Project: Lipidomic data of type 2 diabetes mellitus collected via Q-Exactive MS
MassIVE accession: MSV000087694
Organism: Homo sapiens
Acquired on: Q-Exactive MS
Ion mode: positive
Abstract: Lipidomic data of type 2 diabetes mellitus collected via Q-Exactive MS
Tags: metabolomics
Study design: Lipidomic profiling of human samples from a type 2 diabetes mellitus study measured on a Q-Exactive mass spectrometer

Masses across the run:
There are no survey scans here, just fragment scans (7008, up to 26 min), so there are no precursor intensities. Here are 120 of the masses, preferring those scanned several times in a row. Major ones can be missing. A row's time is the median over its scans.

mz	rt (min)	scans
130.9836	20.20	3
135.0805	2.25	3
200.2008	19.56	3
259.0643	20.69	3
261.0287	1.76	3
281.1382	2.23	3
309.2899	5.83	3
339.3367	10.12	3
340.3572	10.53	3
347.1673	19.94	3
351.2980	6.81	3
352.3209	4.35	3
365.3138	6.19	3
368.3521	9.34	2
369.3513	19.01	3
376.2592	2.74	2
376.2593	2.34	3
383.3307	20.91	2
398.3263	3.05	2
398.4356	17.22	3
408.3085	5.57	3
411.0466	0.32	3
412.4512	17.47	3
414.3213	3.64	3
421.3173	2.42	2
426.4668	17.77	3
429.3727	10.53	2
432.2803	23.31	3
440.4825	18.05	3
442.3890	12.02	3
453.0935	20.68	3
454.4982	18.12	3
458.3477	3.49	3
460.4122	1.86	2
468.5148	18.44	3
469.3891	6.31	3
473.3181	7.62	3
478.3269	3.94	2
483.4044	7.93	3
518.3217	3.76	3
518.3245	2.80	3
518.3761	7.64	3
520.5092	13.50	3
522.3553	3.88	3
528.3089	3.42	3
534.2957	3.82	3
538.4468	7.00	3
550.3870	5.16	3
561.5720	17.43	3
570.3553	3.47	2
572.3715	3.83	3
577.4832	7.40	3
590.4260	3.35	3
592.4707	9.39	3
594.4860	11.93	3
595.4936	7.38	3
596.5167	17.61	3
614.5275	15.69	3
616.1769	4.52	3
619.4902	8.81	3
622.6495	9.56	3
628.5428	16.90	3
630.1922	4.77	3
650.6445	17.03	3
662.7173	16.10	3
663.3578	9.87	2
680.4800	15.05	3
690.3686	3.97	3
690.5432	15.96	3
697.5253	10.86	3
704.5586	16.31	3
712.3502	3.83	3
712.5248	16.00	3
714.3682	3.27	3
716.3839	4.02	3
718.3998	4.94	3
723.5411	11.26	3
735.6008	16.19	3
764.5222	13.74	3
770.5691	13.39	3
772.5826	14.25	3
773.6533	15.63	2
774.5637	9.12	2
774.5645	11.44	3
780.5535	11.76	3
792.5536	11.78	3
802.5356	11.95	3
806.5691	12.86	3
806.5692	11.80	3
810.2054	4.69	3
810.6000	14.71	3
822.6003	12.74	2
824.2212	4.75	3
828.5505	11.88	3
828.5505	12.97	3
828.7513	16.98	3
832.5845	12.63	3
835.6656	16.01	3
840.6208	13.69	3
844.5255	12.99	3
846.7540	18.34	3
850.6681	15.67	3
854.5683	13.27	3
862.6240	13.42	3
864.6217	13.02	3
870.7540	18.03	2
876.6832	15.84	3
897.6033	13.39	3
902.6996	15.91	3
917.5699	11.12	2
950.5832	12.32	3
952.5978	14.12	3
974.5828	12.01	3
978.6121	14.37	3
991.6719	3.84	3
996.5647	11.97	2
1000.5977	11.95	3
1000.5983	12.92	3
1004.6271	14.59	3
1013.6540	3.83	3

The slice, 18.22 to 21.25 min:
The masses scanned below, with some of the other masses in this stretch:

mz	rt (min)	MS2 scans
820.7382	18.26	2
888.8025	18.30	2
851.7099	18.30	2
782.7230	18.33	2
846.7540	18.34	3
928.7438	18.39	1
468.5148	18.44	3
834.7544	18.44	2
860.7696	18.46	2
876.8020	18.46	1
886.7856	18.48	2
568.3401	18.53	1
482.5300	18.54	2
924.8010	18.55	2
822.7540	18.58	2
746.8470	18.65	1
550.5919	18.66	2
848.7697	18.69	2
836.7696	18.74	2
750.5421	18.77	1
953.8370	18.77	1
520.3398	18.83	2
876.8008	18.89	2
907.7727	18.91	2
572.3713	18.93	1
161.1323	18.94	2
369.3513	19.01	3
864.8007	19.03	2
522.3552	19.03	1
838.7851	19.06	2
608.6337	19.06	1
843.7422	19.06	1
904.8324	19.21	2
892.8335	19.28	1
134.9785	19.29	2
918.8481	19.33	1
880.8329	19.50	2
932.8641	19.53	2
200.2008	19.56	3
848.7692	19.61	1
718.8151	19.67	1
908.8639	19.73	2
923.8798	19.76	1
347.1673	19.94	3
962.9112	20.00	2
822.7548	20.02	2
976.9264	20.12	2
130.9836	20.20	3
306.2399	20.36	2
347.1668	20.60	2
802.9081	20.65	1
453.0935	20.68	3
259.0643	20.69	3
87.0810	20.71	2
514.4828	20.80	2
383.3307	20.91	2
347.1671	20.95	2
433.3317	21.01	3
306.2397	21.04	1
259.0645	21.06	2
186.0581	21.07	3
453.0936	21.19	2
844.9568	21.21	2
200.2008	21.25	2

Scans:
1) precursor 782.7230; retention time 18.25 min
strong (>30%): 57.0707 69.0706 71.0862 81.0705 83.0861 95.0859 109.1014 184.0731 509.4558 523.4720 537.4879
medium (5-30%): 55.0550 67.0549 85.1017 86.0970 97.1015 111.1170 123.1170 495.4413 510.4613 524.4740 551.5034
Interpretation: Lipid: TG 45:0 (C48H92O6, [M+NH4]+).
Peak formulas, by exact mass: m/z 551.5034 C35H67O4+; m/z 537.4879 C34H65O4+; m/z 495.4413 C31H59O4+; m/z 123.1170 C9H15+; m/z 111.1170 C8H15+; m/z 109.1014 C8H13+; m/z 97.1015 C7H13+; m/z 95.0859 C7H11+; m/z 85.1017 C6H13+; m/z 83.0861 C6H11+; m/z 81.0705 C6H9+; m/z 71.0862 C5H11+; m/z 69.0706 C5H9+; m/z 67.0549 C5H7+; m/z 57.0707 C4H9+; m/z 55.0550 C4H7+

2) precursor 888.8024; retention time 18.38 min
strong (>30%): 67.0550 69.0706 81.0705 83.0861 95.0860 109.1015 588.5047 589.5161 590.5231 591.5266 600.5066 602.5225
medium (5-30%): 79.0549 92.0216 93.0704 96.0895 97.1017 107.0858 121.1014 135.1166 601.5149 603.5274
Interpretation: C56H106NO6+; most likely C56H102O6 as [M+NH4]+. No structure assigned.
Peak formulas, by exact mass: m/z 135.1166 C10H15+; m/z 121.1014 C9H13+; m/z 109.1015 C8H13+; m/z 107.0858 C8H11+; m/z 97.1017 C7H13+; m/z 95.0860 C7H11+; m/z 93.0704 C7H9+; m/z 83.0861 C6H11+; m/z 81.0705 C6H9+; m/z 79.0549 C6H7+; m/z 69.0706 C5H9+; m/z 67.0550 C5H7+

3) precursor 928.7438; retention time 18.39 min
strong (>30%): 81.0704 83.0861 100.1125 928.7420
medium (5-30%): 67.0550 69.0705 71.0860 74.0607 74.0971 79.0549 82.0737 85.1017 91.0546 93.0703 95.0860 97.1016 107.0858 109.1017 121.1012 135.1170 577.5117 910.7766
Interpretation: Tentative composition C59H100NaO6+. Class: Glycerolipids. What was isolated is the M+1 isotope of that ion.

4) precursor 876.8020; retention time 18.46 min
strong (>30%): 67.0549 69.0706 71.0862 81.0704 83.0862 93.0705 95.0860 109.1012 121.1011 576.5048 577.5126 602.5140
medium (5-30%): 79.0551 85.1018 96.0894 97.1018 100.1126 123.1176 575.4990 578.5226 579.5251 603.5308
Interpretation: Ion formula C55H106NO6+; adduct and structure open.
Peak formulas, by exact mass: m/z 123.1176 C9H15+; m/z 121.1011 C9H13+; m/z 109.1012 C8H13+; m/z 97.1018 C7H13+; m/z 95.0860 C7H11+; m/z 93.0705 C7H9+; m/z 85.1018 C6H13+; m/z 83.0862 C6H11+; m/z 81.0704 C6H9+; m/z 79.0551 C6H7+; m/z 71.0862 C5H11+; m/z 69.0706 C5H9+; m/z 67.0549 C5H7+

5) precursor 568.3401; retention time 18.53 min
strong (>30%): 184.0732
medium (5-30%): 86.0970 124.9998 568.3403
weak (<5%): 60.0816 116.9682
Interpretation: [M+H]+ of LPC 22:6, C30H50NO7P; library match, given at the level the spectrum supports.
Peak formulas, by exact mass: m/z 568.3403 C30H51NO7P+ (precursor); m/z 184.0732 C5H15NO4P+; m/z 124.9998 C2H6O4P+; m/z 86.0970 C5H12N+

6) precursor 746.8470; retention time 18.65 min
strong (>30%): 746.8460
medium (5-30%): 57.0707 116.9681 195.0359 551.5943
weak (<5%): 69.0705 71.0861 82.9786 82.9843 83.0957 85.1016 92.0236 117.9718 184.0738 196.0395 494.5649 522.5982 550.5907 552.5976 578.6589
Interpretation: C52H108N+; most likely C52H107N as [M+H]+. No structure assigned.

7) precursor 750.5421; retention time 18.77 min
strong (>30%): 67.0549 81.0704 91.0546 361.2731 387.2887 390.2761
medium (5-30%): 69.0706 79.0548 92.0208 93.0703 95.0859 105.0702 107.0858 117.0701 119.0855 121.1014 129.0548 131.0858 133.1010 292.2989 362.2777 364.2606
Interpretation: Ion formula C43H77NO7P+; adduct and structure open.
Peak formulas, by exact mass: m/z 133.1010 C10H13+; m/z 131.0858 C10H11+; m/z 129.0548 C6H9O3+; m/z 121.1014 C9H13+; m/z 119.0855 C9H11+; m/z 117.0701 C9H9+; m/z 107.0858 C8H11+; m/z 105.0702 C8H9+; m/z 95.0859 C7H11+; m/z 93.0703 C7H9+; m/z 91.0546 C7H7+; m/z 81.0704 C6H9+; m/z 79.0548 C6H7+; m/z 69.0706 C5H9+; m/z 67.0549 C5H7+

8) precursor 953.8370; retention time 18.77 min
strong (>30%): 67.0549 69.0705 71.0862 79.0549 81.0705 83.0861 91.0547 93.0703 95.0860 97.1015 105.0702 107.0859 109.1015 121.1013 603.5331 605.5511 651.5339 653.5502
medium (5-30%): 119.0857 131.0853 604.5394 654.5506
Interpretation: Ion formula C61H110NO6+; adduct and structure open. What was isolated is the M+1 isotope of that ion.

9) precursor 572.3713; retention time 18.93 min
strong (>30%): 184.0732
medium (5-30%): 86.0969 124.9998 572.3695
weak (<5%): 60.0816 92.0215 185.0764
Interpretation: Lipid LPC 22:4 (C30H54NO7P, [M+H]+); chains and positions are not fixed.
Peak formulas, by exact mass: m/z 572.3695 C30H55NO7P+ (precursor); m/z 184.0732 C5H15NO4P+; m/z 124.9998 C2H6O4P+; m/z 86.0969 C5H12N+

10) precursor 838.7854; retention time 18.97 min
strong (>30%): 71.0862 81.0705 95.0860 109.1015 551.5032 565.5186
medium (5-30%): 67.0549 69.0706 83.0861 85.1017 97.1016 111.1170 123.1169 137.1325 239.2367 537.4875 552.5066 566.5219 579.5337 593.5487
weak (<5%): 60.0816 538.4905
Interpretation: triacylglycerol; TG 49:0; C52H100O6; [M+NH4]+.
Peak formulas, by exact mass: m/z 239.2367 C16H31O+; m/z 137.1325 C10H17+; m/z 123.1169 C9H15+; m/z 111.1170 C8H15+; m/z 109.1015 C8H13+; m/z 97.1016 C7H13+; m/z 95.0860 C7H11+; m/z 85.1017 C6H13+; m/z 83.0861 C6H11+; m/z 81.0705 C6H9+; m/z 71.0862 C5H11+; m/z 69.0706 C5H9+; m/z 67.0549 C5H7+

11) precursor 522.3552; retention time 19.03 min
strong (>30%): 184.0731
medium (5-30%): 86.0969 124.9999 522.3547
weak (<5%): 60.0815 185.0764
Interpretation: Ion formula C26H53NO7P+; adduct and structure open.
Peak formulas, by exact mass: m/z 522.3547 C26H53NO7P+ (precursor); m/z 184.0731 C5H15NO4P+; m/z 124.9999 C2H6O4P+; m/z 86.0969 C5H12N+

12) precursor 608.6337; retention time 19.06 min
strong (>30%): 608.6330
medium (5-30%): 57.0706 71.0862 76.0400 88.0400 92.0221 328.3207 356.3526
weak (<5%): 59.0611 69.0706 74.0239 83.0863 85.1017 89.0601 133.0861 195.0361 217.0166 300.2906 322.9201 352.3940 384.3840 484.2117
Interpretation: Ion formula C40H82NO2+; adduct and structure open.
Peak formulas, by exact mass: m/z 608.6330 C40H82NO2+ (precursor); m/z 384.3840 C24H50NO2+; m/z 356.3526 C22H46NO2+; m/z 352.3940 C24H50N+; m/z 300.2906 C18H38NO2+; m/z 88.0400 C3H6NO2+; m/z 85.1017 C6H13+; m/z 83.0863 C6H11+; m/z 76.0400 C2H6NO2+; m/z 74.0239 C2H4NO2+; m/z 71.0862 C5H11+; m/z 69.0706 C5H9+; m/z 57.0706 C4H9+

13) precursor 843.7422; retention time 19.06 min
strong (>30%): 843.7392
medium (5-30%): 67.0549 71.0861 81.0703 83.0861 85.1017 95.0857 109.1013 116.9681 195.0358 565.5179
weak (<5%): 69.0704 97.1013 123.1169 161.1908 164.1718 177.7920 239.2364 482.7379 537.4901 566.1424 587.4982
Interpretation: Appears at about the same time as scan 10, and together they fit one molecule, C52H100O6, as [M+NH4]+ there and [M+Na]+ here. The ion is then C52H100NaO6+.
Peak formulas, by exact mass: m/z 843.7392 C52H100NaO6+ (precursor); m/z 565.5179 C34H70NaO4+; m/z 537.4901 C34H65O4+; m/z 123.1169 C9H15+; m/z 109.1013 C8H13+; m/z 97.1013 C7H13+; m/z 95.0857 C7H11+; m/z 85.1017 C6H13+; m/z 83.0861 C6H11+; m/z 81.0703 C6H9+; m/z 71.0861 C5H11+; m/z 69.0704 C5H9+; m/z 67.0549 C5H7+

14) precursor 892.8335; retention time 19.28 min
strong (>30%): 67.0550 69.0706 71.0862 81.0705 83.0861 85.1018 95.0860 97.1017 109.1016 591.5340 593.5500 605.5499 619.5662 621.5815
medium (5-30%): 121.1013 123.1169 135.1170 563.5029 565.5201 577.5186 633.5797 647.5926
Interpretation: Ion formula C56H110NO6+; adduct and structure open.
Peak formulas, by exact mass: m/z 619.5662 C40H75O4+; m/z 565.5201 C36H69O4+; m/z 135.1170 C10H15+; m/z 123.1169 C9H15+; m/z 121.1013 C9H13+; m/z 109.1016 C8H13+; m/z 97.1017 C7H13+; m/z 95.0860 C7H11+; m/z 85.1018 C6H13+; m/z 83.0861 C6H11+; m/z 81.0705 C6H9+; m/z 71.0862 C5H11+; m/z 69.0706 C5H9+; m/z 67.0550 C5H7+

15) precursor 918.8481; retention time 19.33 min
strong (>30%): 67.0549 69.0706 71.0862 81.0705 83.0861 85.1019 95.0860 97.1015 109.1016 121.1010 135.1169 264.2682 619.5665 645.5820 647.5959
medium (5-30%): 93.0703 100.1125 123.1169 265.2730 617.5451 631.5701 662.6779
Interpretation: Ion formula C58H112NO6+; adduct and structure open. Class: Glycerolipids.
Peak formulas, by exact mass: m/z 645.5820 C42H77O4+; m/z 631.5701 C41H75O4+; m/z 619.5665 C40H75O4+; m/z 135.1169 C10H15+; m/z 123.1169 C9H15+; m/z 121.1010 C9H13+; m/z 109.1016 C8H13+; m/z 97.1015 C7H13+; m/z 95.0860 C7H11+; m/z 93.0703 C7H9+; m/z 85.1019 C6H13+; m/z 83.0861 C6H11+; m/z 81.0705 C6H9+; m/z 71.0862 C5H11+; m/z 69.0706 C5H9+; m/z 67.0549 C5H7+

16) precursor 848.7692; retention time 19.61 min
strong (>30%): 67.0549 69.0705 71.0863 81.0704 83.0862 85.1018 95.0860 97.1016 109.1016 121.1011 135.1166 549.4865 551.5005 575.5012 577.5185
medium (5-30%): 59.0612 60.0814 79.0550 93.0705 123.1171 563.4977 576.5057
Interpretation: Ion formula C53H102NO6+; adduct and structure open.
Peak formulas, by exact mass: m/z 135.1166 C10H15+; m/z 123.1171 C9H15+; m/z 121.1011 C9H13+; m/z 109.1016 C8H13+; m/z 97.1016 C7H13+; m/z 95.0860 C7H11+; m/z 93.0705 C7H9+; m/z 85.1018 C6H13+; m/z 83.0862 C6H11+; m/z 81.0704 C6H9+; m/z 79.0550 C6H7+; m/z 71.0863 C5H11+; m/z 69.0705 C5H9+; m/z 67.0549 C5H7+

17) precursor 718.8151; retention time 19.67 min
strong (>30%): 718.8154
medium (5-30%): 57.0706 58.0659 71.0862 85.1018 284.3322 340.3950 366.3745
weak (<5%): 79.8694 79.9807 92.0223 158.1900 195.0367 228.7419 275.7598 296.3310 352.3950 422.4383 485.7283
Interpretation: By mass alone: 85.1018 C6H13+, 71.0862 C5H11+.

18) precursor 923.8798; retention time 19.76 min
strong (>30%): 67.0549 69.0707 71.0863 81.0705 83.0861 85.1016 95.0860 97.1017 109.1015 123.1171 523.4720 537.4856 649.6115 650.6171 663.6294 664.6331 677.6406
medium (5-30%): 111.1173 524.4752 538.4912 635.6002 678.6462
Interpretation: Tentative composition C58H116NO6+.

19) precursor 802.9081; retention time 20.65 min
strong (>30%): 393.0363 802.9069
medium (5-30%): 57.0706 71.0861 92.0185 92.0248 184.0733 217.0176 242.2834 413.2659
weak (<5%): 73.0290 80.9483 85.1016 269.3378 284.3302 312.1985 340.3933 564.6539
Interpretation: By mass alone: 92.0248 C4H2N3+, 85.1016 C6H13+, 73.0290 C3H5O2+, 71.0861 C5H11+, 57.0706 C4H9+.

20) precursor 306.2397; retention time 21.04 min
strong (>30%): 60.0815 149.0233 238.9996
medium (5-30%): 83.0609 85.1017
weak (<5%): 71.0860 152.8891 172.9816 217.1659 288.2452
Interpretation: By mass alone: 85.1017 C6H13+, 83.0609 C4H7N2+.

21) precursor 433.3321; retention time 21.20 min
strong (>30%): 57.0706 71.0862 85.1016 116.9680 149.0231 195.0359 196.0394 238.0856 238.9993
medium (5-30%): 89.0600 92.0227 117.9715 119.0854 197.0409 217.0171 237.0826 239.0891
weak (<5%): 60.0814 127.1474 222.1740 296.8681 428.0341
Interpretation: Ion formula C27H45O4+; adduct and structure open. Much of the strong signal is not assigned to this ion.

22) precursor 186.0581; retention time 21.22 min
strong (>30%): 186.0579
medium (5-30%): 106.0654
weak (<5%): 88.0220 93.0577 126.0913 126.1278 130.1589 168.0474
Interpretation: Tentative composition C8H12NO2S+.
Peak formulas, by exact mass: m/z 186.0579 C8H12NO2S+ (precursor); m/z 168.0474 C8H10NOS+; m/z 126.0913 C7H12NO+; m/z 106.0654 C7H8N+; m/z 93.0577 C6H7N+•; m/z 88.0220 C3H6NS+

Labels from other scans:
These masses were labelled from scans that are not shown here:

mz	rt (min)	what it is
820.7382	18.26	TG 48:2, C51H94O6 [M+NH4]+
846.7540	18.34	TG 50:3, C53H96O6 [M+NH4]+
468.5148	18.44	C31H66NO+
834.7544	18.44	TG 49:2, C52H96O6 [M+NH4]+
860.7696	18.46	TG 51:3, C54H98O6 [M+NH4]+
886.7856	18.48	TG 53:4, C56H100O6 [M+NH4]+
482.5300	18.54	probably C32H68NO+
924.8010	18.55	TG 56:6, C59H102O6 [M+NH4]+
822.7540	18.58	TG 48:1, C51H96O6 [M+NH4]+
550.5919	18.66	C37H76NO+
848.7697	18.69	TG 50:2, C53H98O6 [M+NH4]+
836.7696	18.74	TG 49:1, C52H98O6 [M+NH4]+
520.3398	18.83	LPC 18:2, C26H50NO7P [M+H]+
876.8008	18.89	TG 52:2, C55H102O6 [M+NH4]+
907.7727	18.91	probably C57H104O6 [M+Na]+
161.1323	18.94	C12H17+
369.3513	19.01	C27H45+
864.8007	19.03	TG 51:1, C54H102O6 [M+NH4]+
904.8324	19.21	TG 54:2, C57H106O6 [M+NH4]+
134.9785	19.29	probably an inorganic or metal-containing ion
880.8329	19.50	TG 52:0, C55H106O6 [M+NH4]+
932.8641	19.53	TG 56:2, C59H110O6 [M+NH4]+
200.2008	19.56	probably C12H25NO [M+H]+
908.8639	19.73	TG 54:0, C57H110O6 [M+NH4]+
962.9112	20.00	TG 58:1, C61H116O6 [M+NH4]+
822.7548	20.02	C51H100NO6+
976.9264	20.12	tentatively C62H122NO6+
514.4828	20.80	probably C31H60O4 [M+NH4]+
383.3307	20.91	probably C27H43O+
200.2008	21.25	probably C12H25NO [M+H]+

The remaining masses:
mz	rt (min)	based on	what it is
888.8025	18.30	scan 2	probably C56H102O6 [M+NH4]+
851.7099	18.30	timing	probably [M+Na]+ of the molecule that gives 846.7540 (TG 50:3)
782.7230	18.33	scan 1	TG 45:0, C48H92O6 [M+NH4]+
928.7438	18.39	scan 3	perhaps an isotope peak of C59H100NaO6+
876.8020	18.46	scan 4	C55H106NO6+
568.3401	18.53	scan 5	putatively LPC 22:6, C30H50NO7P [M+H]+
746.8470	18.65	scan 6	probably C52H107N [M+H]+
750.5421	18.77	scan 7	C43H77NO7P+
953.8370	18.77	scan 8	perhaps an isotope peak of C61H110NO6+
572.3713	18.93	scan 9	LPC 22:4, C30H54NO7P [M+H]+
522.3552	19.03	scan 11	C26H53NO7P+
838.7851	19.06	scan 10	TG 49:0, C52H100O6 [M+NH4]+
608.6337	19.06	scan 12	C40H82NO2+
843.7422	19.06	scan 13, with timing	probably [M+Na]+ of the molecule that gives 838.7851 (TG 49:0)
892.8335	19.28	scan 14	C56H110NO6+
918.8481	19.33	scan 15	C58H112NO6+
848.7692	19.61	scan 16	C53H102NO6+
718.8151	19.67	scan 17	not assigned
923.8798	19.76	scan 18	perhaps an isotope peak of C58H116NO6+
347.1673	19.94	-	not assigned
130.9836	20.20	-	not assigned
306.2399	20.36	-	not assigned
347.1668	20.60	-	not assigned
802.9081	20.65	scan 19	not assigned
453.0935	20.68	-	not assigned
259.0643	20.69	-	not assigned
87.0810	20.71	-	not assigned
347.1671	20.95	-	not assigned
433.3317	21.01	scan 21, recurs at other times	probably C27H45O4+ (the spectrum may be mixed) (perhaps background, or a peak's tail)
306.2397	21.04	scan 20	not assigned
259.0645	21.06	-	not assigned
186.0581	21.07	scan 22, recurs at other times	tentatively C8H12NO2S+ (perhaps background, or a peak's tail)
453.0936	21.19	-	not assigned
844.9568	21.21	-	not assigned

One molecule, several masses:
- At 18.34 min, 2 masses probably come from one molecule, TG 50:3 (C53H96O6): 846.7540 [M+NH4]+ and 851.7099 [M+Na]+.
- At 19.06 min, 2 masses probably come from one molecule, TG 49:0 (C52H100O6): 838.7851 [M+NH4]+ and 843.7422 [M+Na]+.